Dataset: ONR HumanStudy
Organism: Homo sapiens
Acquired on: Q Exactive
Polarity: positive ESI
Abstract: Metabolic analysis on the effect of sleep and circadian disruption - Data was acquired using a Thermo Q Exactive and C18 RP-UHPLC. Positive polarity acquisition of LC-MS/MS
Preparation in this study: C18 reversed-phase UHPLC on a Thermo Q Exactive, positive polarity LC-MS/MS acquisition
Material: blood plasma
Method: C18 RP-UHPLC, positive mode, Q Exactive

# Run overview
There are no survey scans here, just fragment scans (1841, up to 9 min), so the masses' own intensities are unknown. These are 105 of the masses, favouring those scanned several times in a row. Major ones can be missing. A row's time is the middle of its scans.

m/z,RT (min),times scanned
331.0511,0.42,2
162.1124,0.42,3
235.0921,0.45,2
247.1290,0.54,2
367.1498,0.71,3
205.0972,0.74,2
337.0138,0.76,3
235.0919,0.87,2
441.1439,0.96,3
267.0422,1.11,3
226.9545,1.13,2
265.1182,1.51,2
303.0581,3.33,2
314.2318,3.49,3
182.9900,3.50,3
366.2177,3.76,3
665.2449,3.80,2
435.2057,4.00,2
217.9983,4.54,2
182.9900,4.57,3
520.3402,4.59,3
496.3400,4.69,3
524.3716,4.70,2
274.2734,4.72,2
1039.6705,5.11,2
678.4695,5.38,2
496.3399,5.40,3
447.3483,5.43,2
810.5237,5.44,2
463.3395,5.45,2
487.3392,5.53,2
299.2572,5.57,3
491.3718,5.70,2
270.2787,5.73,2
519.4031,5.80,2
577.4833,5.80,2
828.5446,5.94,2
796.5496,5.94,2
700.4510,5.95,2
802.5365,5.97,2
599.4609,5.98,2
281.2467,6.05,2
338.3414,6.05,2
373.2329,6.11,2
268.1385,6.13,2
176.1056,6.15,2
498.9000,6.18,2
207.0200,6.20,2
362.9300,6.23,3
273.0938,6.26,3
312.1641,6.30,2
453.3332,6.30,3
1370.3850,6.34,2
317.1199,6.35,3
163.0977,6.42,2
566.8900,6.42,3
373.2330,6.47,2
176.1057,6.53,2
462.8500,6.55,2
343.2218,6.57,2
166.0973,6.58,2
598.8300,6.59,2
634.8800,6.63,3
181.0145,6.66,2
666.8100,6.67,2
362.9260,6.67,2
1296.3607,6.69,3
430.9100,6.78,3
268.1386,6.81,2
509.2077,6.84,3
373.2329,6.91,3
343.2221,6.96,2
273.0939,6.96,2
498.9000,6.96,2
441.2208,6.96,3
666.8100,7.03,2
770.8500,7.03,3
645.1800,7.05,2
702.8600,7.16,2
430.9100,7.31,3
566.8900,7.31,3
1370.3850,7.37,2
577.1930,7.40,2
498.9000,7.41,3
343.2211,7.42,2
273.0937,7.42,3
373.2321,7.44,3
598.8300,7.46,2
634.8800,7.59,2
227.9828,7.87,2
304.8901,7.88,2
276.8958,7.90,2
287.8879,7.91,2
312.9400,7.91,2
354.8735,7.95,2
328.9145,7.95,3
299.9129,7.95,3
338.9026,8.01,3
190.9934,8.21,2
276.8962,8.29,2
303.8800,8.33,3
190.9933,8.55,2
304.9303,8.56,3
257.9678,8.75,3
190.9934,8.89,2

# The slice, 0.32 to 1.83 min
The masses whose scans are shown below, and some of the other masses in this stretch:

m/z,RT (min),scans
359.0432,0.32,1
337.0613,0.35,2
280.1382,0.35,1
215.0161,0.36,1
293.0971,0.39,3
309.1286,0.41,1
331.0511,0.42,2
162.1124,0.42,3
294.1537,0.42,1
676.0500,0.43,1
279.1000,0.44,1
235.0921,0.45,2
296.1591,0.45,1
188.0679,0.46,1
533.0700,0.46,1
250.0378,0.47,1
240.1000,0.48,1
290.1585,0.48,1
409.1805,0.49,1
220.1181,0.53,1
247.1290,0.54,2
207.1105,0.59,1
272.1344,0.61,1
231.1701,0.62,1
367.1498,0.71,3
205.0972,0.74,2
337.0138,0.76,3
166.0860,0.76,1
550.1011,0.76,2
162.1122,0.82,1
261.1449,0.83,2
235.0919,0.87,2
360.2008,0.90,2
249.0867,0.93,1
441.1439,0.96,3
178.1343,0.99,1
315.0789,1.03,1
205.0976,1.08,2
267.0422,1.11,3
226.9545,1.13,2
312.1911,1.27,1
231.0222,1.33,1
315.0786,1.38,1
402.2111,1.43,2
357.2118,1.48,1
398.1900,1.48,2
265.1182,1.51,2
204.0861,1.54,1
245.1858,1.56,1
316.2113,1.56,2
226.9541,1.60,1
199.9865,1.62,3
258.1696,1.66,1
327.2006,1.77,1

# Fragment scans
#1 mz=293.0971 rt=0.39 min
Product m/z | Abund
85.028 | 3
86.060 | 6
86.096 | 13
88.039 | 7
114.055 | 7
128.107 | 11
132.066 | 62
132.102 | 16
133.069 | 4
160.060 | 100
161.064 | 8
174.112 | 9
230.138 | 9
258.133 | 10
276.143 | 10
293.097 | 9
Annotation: Likely EDTA, O=C(O)CN(CCN(CC(=O)O)CC(=O)O)CC(=O)O or a close isomer (C10H16N2O8, [M+H]+). Likely class: Carboxylic acids and derivatives.
Possible structures for C10H16N2O8 [M+H]+ (probability): EDTA, O=C(O)CN(CCN(CC(=O)O)CC(=O)O)CC(=O)O, p=43% | O=CC(O)N(CCN(CC(=O)O)CC(=O)O)CC(=O)O, p=4% | CC(=O)ON(CCN(CC(=O)O)CC(=O)O)CC(=O)O, p=4% | C=C(OO)N(CCN(CC(=O)O)CC(=O)O)C(=C)OO, p=3% | not listed, p=46%
Peak formulas, by exact mass: 86.060 C4H8NO+ | 86.096 C5H12N+ | 88.039 C3H6NO2+ | 114.055 C5H8NO2+ (loss of C5H9NO6) | 128.107 C7H14NO+ (loss of C3H3NO7) | 132.066 C5H10NO3+ (loss of C5H7NO5) | 132.102 C6H14NO2+ (loss of C4H3NO6) | 160.060 C6H10NO4+ (loss of C4H7NO4) | 174.112 C8H16NO3+ (loss of C2HNO5) | 293.097 C10H17N2O8+ precursor

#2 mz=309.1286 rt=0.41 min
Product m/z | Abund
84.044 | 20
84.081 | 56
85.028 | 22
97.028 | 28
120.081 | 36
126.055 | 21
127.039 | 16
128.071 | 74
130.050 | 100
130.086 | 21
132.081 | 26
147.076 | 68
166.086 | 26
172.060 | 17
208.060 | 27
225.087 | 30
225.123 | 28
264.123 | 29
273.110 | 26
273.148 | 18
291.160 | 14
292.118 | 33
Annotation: Ion C11H21N2O8+, likely [M+H]+ of C11H20N2O8; structure open. This scan alone may not settle the call.
Possible structures for C11H20N2O8 [M+H]+ (probability): NC(=O)CCC(NCC(=O)C(O)C(O)C(O)CO)C(=O)O, p=39% | not listed, p=61%
Peak formulas, by exact mass: 84.044 C4H6NO+ | 84.081 C5H10N+ | 85.028 C4H5O2+ | 97.028 C5H5O2+ | 120.081 C8H10N+ | 126.055 C6H8NO2+ (loss of C5H13NO6) | 127.039 C6H7O3+ (loss of C5H14N2O5) | 128.071 C6H10NO2+ (loss of C5H11NO6) | 130.050 C5H8NO3+ (loss of C6H13NO5) | 130.086 C6H12NO2+ (loss of C5H9NO6) | 132.081 C9H10N+ | 147.076 C5H11N2O3+ (loss of C6H10O5) | 166.086 C9H12NO2+ | 172.060 C7H10NO4+ (loss of C4H11NO4) | 208.060 C10H10NO4+ | 225.087 C10H13N2O4+ | 273.110 C11H17N2O6+ (loss of 2 H2O)

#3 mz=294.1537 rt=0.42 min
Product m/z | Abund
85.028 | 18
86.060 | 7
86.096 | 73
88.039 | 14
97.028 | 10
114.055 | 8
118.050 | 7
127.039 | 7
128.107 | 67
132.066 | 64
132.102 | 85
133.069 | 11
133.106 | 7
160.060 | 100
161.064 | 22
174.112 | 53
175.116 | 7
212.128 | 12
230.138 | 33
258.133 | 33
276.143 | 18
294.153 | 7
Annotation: Tentatively CC(C)CC(NC(C=O)C(O)C(O)C(O)CO)C(=O)O or a related isomer (C12H23NO7, [M+H]+). Likely class: Carboxylic acids and derivatives.
Peak formulas, by exact mass: 85.028 C4H5O2+ | 86.060 C4H8NO+ | 86.096 C5H12N+ | 88.039 C3H6NO2+ | 97.028 C5H5O2+ | 114.055 C5H8NO2+ (loss of C7H16O5) | 118.050 C4H8NO3+ (loss of C8H16O4) | 127.039 C6H7O3+ | 128.107 C7H14NO+ (loss of C5H10O6) | 132.066 C5H10NO3+ (loss of C7H14O4) | 132.102 C6H14NO2+ (loss of C6H10O5) | 160.060 C6H10NO4+ (loss of C6H14O3) | 174.112 C8H16NO3+ (loss of C4H8O4) | 212.128 C11H18NO3+ | 230.138 C11H20NO4+ (loss of CH2O2 + H2O) | 258.133 C12H20NO5+ (loss of 2 H2O) | 276.143 C12H22NO6+ (loss of H2O) | 294.153 C12H24NO7+ precursor

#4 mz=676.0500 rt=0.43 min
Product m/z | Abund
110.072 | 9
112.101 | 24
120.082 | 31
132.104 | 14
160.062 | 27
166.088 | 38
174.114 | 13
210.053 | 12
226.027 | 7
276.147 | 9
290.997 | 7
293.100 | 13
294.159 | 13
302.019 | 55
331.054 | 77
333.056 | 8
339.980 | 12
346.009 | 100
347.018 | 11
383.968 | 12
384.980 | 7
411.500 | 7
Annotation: Low-mass fragments fit 120.082 C8H10N+.

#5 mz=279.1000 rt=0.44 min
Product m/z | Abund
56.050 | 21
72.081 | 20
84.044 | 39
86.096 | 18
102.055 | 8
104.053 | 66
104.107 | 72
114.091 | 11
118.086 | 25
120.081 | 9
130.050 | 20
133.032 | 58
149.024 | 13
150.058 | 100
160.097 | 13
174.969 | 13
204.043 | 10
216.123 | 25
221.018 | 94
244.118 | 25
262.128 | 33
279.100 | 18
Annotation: Tentatively gamma-Glutamylmethionine, CSCCC(NC(=O)CCC(N)C(=O)O)C(=O)O (C10H18N2O5S, [M+H]+). Likely class: Carboxylic acids and derivatives.
Possible structures for C10H18N2O5S [M+H]+ (probability): gamma-Glutamylmethionine, CSCCC(NC(=O)CCC(N)C(=O)O)C(=O)O, p=65% | not listed, p=35%
Peak formulas, by exact mass: 56.050 C3H6N+ | 72.081 C4H10N+ | 84.044 C4H6NO+ (loss of C6H13NO4S) | 86.096 C5H12N+ (loss of C5H7NO5S) | 102.055 C4H8NO2+ (loss of C6H11NO3S) | 104.053 C4H10NS+ (loss of C6H9NO5) | 104.107 C5H14NO+ (loss of C5H5NO4S) | 114.091 C6H12NO+ (loss of C4H7NO4S) | 118.086 C5H12NO2+ (loss of C5H7NO3S) | 120.081 C8H10N+ | 130.050 C5H8NO3+ (loss of C5H11NO2S) | 133.032 C5H9O2S+ (loss of C5H10N2O3) | 149.024 C8H5O3+ | 150.058 C5H12NO2S+ (loss of C5H7NO3) | 160.097 C7H14NO3+ (loss of C3H5NO2S) | 216.123 C10H18NO4+ (loss of HNOS) | 279.100 C10H19N2O5S+ precursor

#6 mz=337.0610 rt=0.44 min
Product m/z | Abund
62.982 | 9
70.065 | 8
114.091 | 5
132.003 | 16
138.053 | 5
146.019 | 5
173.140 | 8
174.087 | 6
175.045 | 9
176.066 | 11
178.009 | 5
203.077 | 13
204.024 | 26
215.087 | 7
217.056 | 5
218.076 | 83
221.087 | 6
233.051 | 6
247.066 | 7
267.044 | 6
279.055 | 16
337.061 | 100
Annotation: Ranked ion formulas (unconfirmed): C13H13N4O5S+ 0.11. Low-mass fragments fit 70.065 C4H8N+.

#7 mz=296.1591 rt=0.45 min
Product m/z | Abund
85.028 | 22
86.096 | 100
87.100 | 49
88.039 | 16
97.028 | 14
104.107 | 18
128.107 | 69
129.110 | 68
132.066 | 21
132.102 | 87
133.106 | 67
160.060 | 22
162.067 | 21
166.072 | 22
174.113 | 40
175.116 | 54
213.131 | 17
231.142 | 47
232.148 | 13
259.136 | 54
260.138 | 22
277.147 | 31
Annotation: Ranked ion formulas (unconfirmed): C14H22N3O4+ 0.46. Low-mass fragments fit 132.066 C5H10NO3+, 104.107 C5H14NO+, 88.039 C3H6NO2+, 86.096 C5H12N+, 85.028 C4H5O2+.

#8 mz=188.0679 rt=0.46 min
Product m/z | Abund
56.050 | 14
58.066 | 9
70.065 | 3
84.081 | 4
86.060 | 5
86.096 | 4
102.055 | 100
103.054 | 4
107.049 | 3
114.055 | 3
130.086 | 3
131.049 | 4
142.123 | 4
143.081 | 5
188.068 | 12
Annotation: Tentative composition C9H11NNaO2+. The call may need more than this one scan.
Possible structures for C9H11NO2 [M+Na]+ (probability): Phenylalanine, NC(Cc1ccccc1)C(=O)O, p=29% | 3-amino-3-phenylpropionic acid, NC(CC(=O)O)c1ccccc1, p=10% | not listed, p=61%
Peak formulas, by exact mass: 56.050 C3H6N+ (loss of C6H5NaO2) | 58.066 C3H8N+ (loss of C6H3NaO2) | 86.060 C4H8NO+ (loss of C5H3NaO) | 102.055 C4H8NO2+ (loss of C5H3Na) | 131.049 C9H7O+ | 188.068 C9H11NNaO2+ precursor

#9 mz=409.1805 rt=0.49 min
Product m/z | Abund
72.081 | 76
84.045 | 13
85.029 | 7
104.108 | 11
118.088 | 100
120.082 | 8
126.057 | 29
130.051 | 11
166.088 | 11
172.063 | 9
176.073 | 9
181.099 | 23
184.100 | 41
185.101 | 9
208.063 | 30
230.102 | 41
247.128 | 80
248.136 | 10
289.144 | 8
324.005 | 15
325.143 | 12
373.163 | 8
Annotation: Ion C16H29N2O10+, likely [M+H]+ of C16H28N2O10; structure open. Likely class: Carboxylic acids and derivatives.
Peak formulas, by exact mass: 72.081 C4H10N+ | 84.045 C4H6NO+ | 85.029 C4H5O2+ | 104.108 C5H14NO+ | 120.082 C8H10N+ | 130.051 C5H8NO3+ | 166.088 C9H12NO2+ | 230.102 C10H16NO5+ (loss of C6H13NO5) | 247.128 C10H19N2O5+ (loss of C6H10O5) | 373.163 C16H25N2O8+ (loss of 2 H2O)

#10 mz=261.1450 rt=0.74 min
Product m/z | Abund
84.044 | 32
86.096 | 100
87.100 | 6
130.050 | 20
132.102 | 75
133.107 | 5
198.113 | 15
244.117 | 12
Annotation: gamma-Glutamylleucine, C11H20N2O5, [M+H]+, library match (level 2). SMILES CC(C)CC(N=C(O)CCC(N)C(=O)O)C(=O)O Isomers are not excluded. Class: Organic acids and derivatives > Carboxylic acids and derivatives.
Peak formulas, by exact mass: 84.044 C4H6NO+ (loss of C7H15NO4) | 86.096 C5H12N+ (loss of C6H9NO5) | 130.050 C5H8NO3+ (loss of C6H13NO2) | 132.102 C6H14NO2+ (loss of C5H7NO3) | 198.113 C10H16NO3+ (loss of CH5NO2) | 244.117 C11H18NO5+ (loss of NH3)

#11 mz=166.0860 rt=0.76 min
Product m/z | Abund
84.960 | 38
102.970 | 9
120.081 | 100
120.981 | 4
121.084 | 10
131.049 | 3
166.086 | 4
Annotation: Ion C9H12NO2+, likely [M+H]+ of C9H11NO2; structure open.
Possible structures for C9H11NO2 [M+H]+ (probability): Phenylalanine, NC(Cc1ccccc1)C(=O)O, p=42% | not listed, p=58%
Peak formulas, by exact mass: 120.081 C8H10N+ (loss of CH2O2) | 166.086 C9H12NO2+ precursor

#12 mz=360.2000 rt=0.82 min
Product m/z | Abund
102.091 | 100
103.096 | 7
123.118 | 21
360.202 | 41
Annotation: Ion C17H30NO7+, likely [M+H]+ of C17H29NO7; structure open.
Possible structures for C17H29NO7 [M+H]+ (probability): CC1(C)CC(OC(=O)CC(CC(=O)O)C(=O)O)CC(C)(C)N1CCO (in silico), p=13% | not listed, p=87%
Peak formulas, by exact mass: 102.091 C5H12NO+ | 360.202 C17H30NO7+ precursor

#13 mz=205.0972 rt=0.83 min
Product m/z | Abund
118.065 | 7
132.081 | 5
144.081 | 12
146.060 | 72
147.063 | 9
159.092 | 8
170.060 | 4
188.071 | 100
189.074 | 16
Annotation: Tryptophan, C11H12N2O2, [M+H]+, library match (level 2). SMILES NC(Cc1c[nH]c2ccccc12)C(=O)O Alternative with the same formula: O=C(O)CNCc1c[nH]c2ccccc12. Compound class: Organoheterocyclic compounds > Indoles and derivatives.
Peak formulas, by exact mass: 118.065 C8H8N+ (loss of C3H5NO2) | 132.081 C9H10N+ (loss of C2H3NO2) | 144.081 C10H10N+ (loss of CH3NO2) | 146.060 C9H8NO+ (loss of C2H5NO) | 159.092 C10H11N2+ (loss of CH2O2) | 170.060 C11H8NO+ (loss of H2O + NH3) | 188.071 C11H10NO2+ (loss of NH3)

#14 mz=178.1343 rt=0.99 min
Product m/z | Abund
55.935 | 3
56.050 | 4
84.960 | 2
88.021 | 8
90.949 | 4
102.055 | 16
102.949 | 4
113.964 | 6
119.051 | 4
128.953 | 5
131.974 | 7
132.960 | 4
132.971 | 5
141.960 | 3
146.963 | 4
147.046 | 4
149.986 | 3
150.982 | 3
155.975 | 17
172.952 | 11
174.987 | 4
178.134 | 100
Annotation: Low-mass fragments fit 56.050 C3H6N+.

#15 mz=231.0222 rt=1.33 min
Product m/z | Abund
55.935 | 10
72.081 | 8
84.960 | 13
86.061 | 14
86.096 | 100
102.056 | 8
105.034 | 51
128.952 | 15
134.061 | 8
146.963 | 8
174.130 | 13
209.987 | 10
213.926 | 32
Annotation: No confident match or formula.

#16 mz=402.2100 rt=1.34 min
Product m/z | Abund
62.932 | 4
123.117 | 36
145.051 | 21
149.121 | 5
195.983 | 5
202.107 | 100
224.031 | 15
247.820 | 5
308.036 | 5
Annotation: Ion C19H32NO8+, likely [M+H]+ of C19H31NO8; structure open. Likely class: Carboxylic acids and derivatives.
Possible structures for C19H31NO8 [M+H]+ (probability): CC1(C)CC(OC(=O)CCC(=O)O)CC(C)(C)N1CCOC(=O)CCC(=O)O (in silico), p=22% | not listed, p=78%
Peak formulas, by exact mass: 123.117 C9H15+ | 202.107 C9H16NO4+

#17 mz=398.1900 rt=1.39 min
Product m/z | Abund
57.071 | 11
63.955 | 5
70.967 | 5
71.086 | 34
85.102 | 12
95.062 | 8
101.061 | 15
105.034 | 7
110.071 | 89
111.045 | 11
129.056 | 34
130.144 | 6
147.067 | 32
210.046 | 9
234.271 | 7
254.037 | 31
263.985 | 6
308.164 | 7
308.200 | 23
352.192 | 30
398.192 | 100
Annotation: Low-mass fragments fit 101.061 C5H9O2+, 95.062 C5H7N2+, 85.102 C6H13+, 71.086 C5H11+, 57.071 C4H9+.

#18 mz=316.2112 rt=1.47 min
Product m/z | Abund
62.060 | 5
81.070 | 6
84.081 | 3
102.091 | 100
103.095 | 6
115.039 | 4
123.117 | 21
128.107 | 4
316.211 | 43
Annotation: Ion C16H30NO5+, likely [M+H]+ of C16H29NO5; structure open. Likely class: Fatty Acyls.
Possible structures for C16H29NO5 [M+H]+ (probability): COC(=O)CCC(=O)OCCN1C(C)(C)CC(O)CC1(C)C, p=11% | CC1(C)CC(OC(=O)CCCC(=O)O)CC(C)(C)N1CCO (in silico), p=3% | COC(=O)CCC(=O)OC1CC(C)(C)N(CCO)C(C)(C)C1 (in silico), p=3% | not listed, p=83%
Peak formulas, by exact mass: 62.060 C2H8NO+ | 81.070 C6H9+ | 102.091 C5H12NO+ | 115.039 C5H7O3+ | 123.117 C9H15+ (loss of C7H15NO5) | 316.211 C16H30NO5+ precursor

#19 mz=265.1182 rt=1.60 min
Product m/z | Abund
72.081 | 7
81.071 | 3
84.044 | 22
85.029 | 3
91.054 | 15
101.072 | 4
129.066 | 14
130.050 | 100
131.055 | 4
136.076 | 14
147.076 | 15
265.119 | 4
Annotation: [M+H]+, C13H16N2O4, NC(=O)CCC(NC(=O)Cc1ccccc1)C(=O)O, Phenylacetylglutamine [level 2]. Belongs to Organic acids and derivatives / Carboxylic acids and derivatives.
Peak formulas, by exact mass: 84.044 C4H6NO+ (loss of C9H11NO3) | 91.054 C7H7+ benzyl/tropylium | 101.072 C4H9N2O+ (loss of C9H8O3) | 129.066 C5H9N2O2+ (loss of C8H8O2) | 130.050 C5H8NO3+ (loss of C8H9NO) | 136.076 C8H10NO+ (loss of C5H7NO3) | 147.076 C5H11N2O3+ (loss of C8H6O) | 265.119 C13H17N2O4+ precursor

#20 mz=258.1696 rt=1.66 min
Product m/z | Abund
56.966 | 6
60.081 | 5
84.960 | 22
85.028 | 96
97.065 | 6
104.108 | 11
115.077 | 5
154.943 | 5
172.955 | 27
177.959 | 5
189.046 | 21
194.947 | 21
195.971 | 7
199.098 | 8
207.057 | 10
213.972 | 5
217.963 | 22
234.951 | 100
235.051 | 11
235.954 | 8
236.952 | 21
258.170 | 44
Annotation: CAR 6:1, C13H23NO4, [M+H]+; acylcarnitine by its class-specific fragments. Double-bond position and branching are not determined.
Peak formulas, by exact mass: 60.081 C3H10N+ (loss of C10H14O4) | 85.028 C4H5O2+ (loss of C9H19NO2) | 97.065 C6H9O+ (loss of C7H15NO3) | 104.108 C5H14NO+ (loss of C8H10O3) | 115.077 C6H11O2+ (loss of C7H13NO2) | 258.170 C13H24NO4+ precursor

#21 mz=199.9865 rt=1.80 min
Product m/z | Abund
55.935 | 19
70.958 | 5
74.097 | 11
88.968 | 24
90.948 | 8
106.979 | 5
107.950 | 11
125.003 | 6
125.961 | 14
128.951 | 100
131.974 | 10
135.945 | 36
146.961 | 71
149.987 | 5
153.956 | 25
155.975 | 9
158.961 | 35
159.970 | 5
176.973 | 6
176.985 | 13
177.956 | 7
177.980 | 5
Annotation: Likely inorganic or metal-containing ion.

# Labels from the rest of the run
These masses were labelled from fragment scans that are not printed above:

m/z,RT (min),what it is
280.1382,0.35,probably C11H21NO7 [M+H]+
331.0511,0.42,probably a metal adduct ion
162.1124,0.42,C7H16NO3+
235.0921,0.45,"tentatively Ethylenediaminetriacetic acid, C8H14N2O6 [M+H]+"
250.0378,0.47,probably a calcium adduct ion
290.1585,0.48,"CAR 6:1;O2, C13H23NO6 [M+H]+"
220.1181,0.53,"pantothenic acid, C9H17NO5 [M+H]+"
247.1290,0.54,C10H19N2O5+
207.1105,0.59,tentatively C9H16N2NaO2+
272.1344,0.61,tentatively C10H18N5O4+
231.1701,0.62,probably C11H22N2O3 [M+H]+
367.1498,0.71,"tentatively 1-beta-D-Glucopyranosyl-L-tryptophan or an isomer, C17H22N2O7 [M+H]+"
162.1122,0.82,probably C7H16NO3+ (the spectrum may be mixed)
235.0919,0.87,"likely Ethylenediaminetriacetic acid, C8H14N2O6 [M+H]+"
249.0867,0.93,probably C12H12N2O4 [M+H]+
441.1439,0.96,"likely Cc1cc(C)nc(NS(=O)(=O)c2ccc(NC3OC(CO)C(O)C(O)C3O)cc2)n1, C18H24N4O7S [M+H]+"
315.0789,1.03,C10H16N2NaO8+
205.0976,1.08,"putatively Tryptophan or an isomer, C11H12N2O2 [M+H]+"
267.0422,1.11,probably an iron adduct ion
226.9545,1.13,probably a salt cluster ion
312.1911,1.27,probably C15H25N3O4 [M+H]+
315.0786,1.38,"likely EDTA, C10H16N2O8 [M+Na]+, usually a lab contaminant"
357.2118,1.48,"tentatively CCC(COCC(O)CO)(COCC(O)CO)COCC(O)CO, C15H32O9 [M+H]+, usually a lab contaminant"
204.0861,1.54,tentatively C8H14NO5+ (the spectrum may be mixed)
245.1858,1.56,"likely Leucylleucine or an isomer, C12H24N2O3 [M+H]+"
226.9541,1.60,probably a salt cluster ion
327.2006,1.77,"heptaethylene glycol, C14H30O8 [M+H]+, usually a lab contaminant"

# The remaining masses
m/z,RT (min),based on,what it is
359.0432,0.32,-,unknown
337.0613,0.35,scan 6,unknown
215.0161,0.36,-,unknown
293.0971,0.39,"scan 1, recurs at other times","likely EDTA or an isomer, C10H16N2O8 [M+H]+, usually a lab contaminant (perhaps background, or a peak's tail)"
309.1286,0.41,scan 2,probably C11H20N2O8 [M+H]+
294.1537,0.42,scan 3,"tentatively CC(C)CC(NC(C=O)C(O)C(O)C(O)CO)C(=O)O or an isomer, C12H23NO7 [M+H]+"
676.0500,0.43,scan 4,unknown
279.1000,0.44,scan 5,"tentatively gamma-Glutamylmethionine, C10H18N2O5S [M+H]+"
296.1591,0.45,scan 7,unknown
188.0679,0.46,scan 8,tentatively C9H11NNaO2+
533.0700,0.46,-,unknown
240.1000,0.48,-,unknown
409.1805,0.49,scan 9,probably C16H28N2O10 [M+H]+
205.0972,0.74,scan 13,"putatively Tryptophan or an isomer, C11H12N2O2 [M+H]+"
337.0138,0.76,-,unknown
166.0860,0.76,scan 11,probably C9H11NO2 [M+H]+
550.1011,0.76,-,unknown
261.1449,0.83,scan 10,"putatively gamma-Glutamylleucine or an isomer, C11H20N2O5 [M+H]+"
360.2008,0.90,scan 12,probably C17H29NO7 [M+H]+
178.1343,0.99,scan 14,unknown
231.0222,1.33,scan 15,unknown
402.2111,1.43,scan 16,probably C19H31NO8 [M+H]+
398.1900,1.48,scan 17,unknown
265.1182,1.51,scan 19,"putatively Phenylacetylglutamine, C13H16N2O4 [M+H]+"
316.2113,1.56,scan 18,probably C16H29NO5 [M+H]+
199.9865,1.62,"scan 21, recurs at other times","probably an inorganic or metal-containing ion (perhaps background, or a peak's tail)"
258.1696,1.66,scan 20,"CAR 6:1, C13H23NO4 [M+H]+"